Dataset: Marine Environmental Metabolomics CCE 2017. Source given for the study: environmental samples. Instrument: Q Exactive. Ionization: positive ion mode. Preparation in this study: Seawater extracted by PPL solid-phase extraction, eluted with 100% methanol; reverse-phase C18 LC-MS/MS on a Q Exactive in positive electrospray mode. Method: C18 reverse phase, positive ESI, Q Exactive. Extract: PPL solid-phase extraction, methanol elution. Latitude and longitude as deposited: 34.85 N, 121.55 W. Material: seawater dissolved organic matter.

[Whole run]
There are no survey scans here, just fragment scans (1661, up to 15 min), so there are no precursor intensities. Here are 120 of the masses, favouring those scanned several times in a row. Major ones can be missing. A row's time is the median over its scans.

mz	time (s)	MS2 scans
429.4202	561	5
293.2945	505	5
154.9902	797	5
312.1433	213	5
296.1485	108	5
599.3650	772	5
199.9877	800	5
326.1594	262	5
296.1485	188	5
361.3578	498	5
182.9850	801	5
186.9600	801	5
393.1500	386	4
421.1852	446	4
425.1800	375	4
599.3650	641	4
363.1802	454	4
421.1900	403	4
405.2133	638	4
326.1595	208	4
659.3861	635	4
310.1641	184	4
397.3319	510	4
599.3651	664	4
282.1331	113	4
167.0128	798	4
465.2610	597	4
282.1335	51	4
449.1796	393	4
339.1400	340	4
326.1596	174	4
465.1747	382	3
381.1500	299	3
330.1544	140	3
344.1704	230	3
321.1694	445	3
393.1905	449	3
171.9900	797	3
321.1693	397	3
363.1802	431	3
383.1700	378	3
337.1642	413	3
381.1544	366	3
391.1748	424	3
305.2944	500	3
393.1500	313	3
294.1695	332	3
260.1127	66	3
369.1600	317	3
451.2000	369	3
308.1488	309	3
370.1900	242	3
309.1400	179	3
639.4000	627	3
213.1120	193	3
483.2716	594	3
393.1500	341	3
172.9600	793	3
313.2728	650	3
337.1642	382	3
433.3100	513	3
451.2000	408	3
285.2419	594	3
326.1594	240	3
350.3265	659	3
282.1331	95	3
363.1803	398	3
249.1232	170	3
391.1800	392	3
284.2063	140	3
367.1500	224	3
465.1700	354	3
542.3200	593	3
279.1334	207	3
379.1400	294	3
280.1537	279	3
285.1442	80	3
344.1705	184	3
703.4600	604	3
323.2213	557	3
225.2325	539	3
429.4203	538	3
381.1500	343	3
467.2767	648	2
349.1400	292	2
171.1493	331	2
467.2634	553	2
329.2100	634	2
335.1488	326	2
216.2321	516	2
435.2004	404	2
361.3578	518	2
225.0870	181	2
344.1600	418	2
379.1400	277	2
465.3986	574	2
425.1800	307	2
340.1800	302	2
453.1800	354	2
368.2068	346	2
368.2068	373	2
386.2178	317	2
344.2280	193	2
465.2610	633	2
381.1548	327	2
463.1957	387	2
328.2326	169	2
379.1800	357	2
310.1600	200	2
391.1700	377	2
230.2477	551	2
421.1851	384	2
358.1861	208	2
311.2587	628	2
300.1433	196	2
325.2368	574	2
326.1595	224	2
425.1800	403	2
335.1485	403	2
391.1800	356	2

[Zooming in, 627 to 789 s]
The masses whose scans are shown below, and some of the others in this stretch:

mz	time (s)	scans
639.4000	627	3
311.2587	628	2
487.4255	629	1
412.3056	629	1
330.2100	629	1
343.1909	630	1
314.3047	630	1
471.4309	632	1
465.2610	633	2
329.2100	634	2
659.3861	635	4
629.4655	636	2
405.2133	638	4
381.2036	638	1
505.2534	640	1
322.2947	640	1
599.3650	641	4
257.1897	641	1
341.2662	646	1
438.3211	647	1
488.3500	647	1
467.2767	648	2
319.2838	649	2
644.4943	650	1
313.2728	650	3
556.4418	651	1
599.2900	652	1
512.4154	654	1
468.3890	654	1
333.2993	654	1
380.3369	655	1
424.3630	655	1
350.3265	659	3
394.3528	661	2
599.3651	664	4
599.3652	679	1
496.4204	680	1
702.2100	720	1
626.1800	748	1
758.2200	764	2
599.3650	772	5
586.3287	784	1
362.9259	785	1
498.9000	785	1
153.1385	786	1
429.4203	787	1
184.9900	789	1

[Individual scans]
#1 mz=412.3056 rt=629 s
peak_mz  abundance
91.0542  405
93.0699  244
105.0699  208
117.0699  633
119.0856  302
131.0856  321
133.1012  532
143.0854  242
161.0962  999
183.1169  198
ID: Composition C23H42NO5+; not identified further.
Peaks: 183.1169 C14H15+ | 161.0962 C11H13O+ | 143.0854 C11H11+ | 133.1012 C10H13+ | 131.0856 C10H11+ | 119.0856 C9H11+ | 117.0699 C9H9+ | 105.0699 C8H9+ | 93.0699 C7H9+ | 91.0542 C7H7+

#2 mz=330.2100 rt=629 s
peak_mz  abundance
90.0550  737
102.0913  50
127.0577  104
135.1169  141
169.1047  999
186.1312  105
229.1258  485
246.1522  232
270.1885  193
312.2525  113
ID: C17H32NO3S+; most likely C17H31NO3S as [M+H]+. No structure assigned.
Peaks: 270.1885 C15H28NOS+ | 246.1522 C12H24NO2S+ | 229.1258 C12H21O2S+ | 186.1312 C10H20NS+ | 169.1047 C10H17S+ | 135.1169 C10H15+ | 127.0577 C7H11S+ | 102.0913 C5H12NO+ | 90.0550 C3H8NO2+

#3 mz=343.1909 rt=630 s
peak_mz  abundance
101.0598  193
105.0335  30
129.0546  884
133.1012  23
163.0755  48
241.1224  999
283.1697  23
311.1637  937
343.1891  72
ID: C21H27O4+; most likely C21H26O4 as [M+H]+. No structure assigned.
Peaks: 343.1891 C21H27O4+ (precursor) | 311.1637 C20H23O3+ | 241.1224 C16H17O2+ | 163.0755 C10H11O2+ | 129.0546 C6H9O3+ | 101.0598 C5H9O2+

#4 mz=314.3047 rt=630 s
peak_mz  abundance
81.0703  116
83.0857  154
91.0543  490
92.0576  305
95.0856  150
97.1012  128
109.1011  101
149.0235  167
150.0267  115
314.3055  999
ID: Composition C19H40NO2+; not identified further.
Peaks: 314.3055 C19H40NO2+ (precursor) | 109.1011 C8H13+ | 97.1012 C7H13+ | 95.0856 C7H11+ | 91.0543 C7H7+ | 83.0857 C6H11+ | 81.0703 C6H9+

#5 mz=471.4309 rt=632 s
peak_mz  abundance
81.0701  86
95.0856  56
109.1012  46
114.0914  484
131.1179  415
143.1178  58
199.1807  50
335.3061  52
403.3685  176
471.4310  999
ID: C31H55N2O+; most likely C31H54N2O as [M+H]+. No structure assigned. Likely class: Prenol lipids.
Peaks: 471.4310 C31H55N2O+ (precursor) | 403.3685 C26H47N2O+ | 335.3061 C21H39N2O+ | 199.1807 C11H23N2O+ | 143.1178 C7H15N2O+ | 131.1179 C6H15N2O+ | 114.0914 C6H12NO+ | 109.1012 C8H13+ | 95.0856 C7H11+ | 81.0701 C6H9+
Chance of each structure for C31H54N2O [M+H]+: 10% CC(=O)NCCCCN(CC=C(C)C)CC=C(C)CCC=C(C)CCC=C(C)CCC=C(C)C (in silico) | 90% none of these

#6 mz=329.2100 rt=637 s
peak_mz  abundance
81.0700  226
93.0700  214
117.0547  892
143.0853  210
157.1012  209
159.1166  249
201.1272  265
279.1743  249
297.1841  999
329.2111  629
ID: Composition C21H29O3+; not identified further.
Peaks: 329.2111 C21H29O3+ (precursor) | 297.1841 C20H25O2+ | 279.1743 C20H23O+ | 201.1272 C14H17O+ | 159.1166 C12H15+ | 143.0853 C11H11+ | 117.0547 C5H9O3+ | 93.0700 C7H9+ | 81.0700 C6H9+

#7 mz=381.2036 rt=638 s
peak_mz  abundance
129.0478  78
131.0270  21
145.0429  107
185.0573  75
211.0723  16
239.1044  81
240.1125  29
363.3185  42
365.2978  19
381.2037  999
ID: Tentative composition C22H30NaO4+. A better scan would help confirm this.

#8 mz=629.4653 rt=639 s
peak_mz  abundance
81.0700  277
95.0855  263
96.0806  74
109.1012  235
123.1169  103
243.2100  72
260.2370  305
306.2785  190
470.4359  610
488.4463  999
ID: [M+H]+ of PE-Cer 32:3;O2, C34H65N2O6P.
Peaks: 488.4463 C32H58NO2+ | 470.4359 C32H56NO+ | 306.2785 C20H36NO+ | 260.2370 C18H30N+ | 243.2100 C18H27+ | 123.1169 C9H15+ | 109.1012 C8H13+ | 96.0806 C6H10N+ | 95.0855 C7H11+ | 81.0700 C6H9+

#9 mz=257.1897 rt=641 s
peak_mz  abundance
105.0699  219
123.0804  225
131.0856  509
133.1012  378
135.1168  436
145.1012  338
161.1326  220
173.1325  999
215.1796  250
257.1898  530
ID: Composition C18H25O+; not identified further.
Peaks: 257.1898 C18H25O+ (precursor) | 215.1796 C16H23+ | 173.1325 C13H17+ | 161.1326 C12H17+ | 135.1168 C10H15+ | 133.1012 C10H13+ | 131.0856 C10H11+ | 123.0804 C8H11O+ | 105.0699 C8H9+

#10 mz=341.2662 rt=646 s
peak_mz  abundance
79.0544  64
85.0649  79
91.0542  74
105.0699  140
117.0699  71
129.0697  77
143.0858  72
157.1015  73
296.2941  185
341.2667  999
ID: Tentative composition C18H38NaO4+. Another ion of the same compound would help confirm this.

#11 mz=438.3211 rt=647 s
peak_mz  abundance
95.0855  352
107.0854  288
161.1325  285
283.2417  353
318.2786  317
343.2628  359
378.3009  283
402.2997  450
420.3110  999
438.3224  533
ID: Composition C25H44NO5+; not identified further.
Peaks: 438.3224 C25H44NO5+ (precursor) | 420.3110 C25H42NO4+ | 402.2997 C25H40NO3+ | 378.3009 C23H40NO3+ | 343.2628 C23H35O2+ | 318.2786 C21H36NO+ | 161.1325 C12H17+ | 107.0854 C8H11+ | 95.0855 C7H11+

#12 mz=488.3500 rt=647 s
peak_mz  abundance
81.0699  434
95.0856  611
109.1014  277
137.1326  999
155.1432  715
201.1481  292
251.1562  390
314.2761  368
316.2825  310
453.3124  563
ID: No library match. Tentative formulas, best first: C26H51NO5P+, score 0.55. The first would be C26H50NO5P as [M+H]+. If C26H51NO5P+: peaks explained: 453.3124 C26H46O4P+, 155.1432 C10H19O+, 137.1326 C10H17+, 109.1014 C8H13+, 95.0856 C7H11+, 81.0699 C6H9+. Precursor loses H2O + NH3 to 453.3124.

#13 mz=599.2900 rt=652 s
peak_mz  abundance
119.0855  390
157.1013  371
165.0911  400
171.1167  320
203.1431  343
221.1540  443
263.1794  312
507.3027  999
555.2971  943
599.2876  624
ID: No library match. No confident formula. Low-mass fragments fit 171.1167 C13H15+, 165.0911 C10H13O2+, 119.0855 C9H11+.

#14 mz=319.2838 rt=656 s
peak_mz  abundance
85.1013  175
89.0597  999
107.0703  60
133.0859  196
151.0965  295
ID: Level 2: Triethylene Glycol Monododecyl Ether | C18H38O4 | [M+H]+ | CCCCCCCCCCCCOCCOCCOCCO Branching and double-bond position are not determined by this spectrum.
Peaks: 151.0965 C6H15O4+ | 107.0703 C4H11O3+ | 85.1013 C6H13+

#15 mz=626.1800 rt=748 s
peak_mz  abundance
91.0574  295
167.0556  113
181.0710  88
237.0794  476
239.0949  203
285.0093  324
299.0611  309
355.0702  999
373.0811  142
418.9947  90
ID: Likely siloxane background ion.

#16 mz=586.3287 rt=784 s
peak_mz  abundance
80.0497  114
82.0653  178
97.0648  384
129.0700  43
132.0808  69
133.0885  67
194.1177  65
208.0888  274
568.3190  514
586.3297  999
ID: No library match. Tentative formulas, best first: C33H49NO6P+, score 0.79; C35H44N3O5+, score 0.18. If C33H49NO6P+: assigned product ions: 568.3190 C33H47NO5P+, 194.1177 C11H16NO2+, 132.0808 C9H10N+, 129.0700 C10H9+, 97.0648 C6H9O+, 82.0653 C5H8N+, 80.0497 C5H6N+. Precursor loses H2O to 568.3190.

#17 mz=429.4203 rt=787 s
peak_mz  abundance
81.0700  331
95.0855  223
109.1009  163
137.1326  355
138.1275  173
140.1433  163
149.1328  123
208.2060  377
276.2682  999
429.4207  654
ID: [M+H]+ of C29H52N2; a weak lead is CC(C)=CCNCCCCN(CC=C(C)C)CC1C(C)=CCC2C(C)(C)CCCC12C or something close to it.
Peaks: 429.4207 C29H53N2+ (precursor) | 276.2682 C19H34N+ | 208.2060 C14H26N+ | 149.1328 C11H17+ | 140.1433 C9H18N+ | 138.1275 C9H16N+ | 137.1326 C10H17+ | 109.1009 C8H13+ | 95.0855 C7H11+ | 81.0700 C6H9+
Chance of each structure for C29H52N2 [M+H]+: 19% CC(C)=CCNCCCCN(CC=C(C)C)CC1C(C)=CCC2C(C)(C)CCCC12C | 10% CC(C)=CCCC(C)=CCCC(C)=CCNCCCCNCC=C(C)CCC=C(C)C (in silico) | 71% none of these

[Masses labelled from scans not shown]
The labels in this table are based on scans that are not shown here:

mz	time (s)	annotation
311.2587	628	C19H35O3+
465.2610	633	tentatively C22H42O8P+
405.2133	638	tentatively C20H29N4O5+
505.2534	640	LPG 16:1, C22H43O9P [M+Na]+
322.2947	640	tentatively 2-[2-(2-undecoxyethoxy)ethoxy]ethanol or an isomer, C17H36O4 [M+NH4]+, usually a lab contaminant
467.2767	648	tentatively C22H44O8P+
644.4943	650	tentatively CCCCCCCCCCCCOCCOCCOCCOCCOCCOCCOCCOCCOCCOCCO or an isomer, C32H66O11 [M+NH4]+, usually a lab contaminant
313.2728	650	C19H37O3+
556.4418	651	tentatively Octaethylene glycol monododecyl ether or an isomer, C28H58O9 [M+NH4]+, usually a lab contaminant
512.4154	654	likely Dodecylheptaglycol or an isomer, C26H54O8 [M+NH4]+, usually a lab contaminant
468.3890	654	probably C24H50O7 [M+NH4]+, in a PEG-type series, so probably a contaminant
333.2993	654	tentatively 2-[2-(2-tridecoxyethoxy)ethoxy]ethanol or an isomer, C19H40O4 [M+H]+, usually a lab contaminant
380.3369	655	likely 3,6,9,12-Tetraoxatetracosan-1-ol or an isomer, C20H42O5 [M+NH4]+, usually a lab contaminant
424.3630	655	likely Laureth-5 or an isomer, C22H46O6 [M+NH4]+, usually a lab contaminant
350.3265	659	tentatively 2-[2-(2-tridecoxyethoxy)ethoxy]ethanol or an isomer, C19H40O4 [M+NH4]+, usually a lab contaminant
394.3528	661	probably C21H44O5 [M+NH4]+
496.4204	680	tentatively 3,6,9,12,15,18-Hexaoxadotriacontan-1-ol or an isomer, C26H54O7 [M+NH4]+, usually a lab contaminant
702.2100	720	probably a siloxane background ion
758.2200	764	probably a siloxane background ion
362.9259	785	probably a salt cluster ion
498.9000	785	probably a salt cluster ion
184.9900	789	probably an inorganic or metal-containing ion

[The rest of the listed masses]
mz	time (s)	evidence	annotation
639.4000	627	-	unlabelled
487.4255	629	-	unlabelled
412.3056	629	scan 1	C23H42NO5+
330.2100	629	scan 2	probably C17H31NO3S [M+H]+
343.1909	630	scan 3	probably C21H26O4 [M+H]+
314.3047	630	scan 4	C19H40NO2+
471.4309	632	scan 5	probably C31H54N2O [M+H]+
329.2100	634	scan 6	C21H29O3+
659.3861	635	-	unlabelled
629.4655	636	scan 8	PE-Cer 32:3;O2, C34H65N2O6P [M+H]+
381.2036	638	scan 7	tentatively C22H30NaO4+
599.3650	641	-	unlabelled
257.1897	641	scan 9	C18H25O+
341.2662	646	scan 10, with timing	probably [M+Na]+ of the molecule that gives 319.2838 (putatively Triethylene Glycol Monododecyl Ether or an isomer), usually a lab contaminant
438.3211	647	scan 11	C25H44NO5+
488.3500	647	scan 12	unlabelled
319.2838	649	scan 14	putatively Triethylene Glycol Monododecyl Ether or an isomer, C18H38O4 [M+H]+, usually a lab contaminant
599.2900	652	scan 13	unlabelled
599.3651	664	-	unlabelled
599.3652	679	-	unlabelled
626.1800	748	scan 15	probably a siloxane background ion
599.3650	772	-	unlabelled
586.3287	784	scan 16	unlabelled
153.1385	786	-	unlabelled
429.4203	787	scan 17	tentatively CC(C)=CCNCCCCN(CC=C(C)C)CC1C(C)=CCC2C(C)(C)CCCC12C or an isomer, C29H52N2 [M+H]+

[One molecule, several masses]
- At 649 s, 2 masses probably come from one molecule, putatively Triethylene Glycol Monododecyl Ether or an isomer (C18H38O4), usually a lab contaminant: 319.2838 [M+H]+ and 341.2662 [M+Na]+.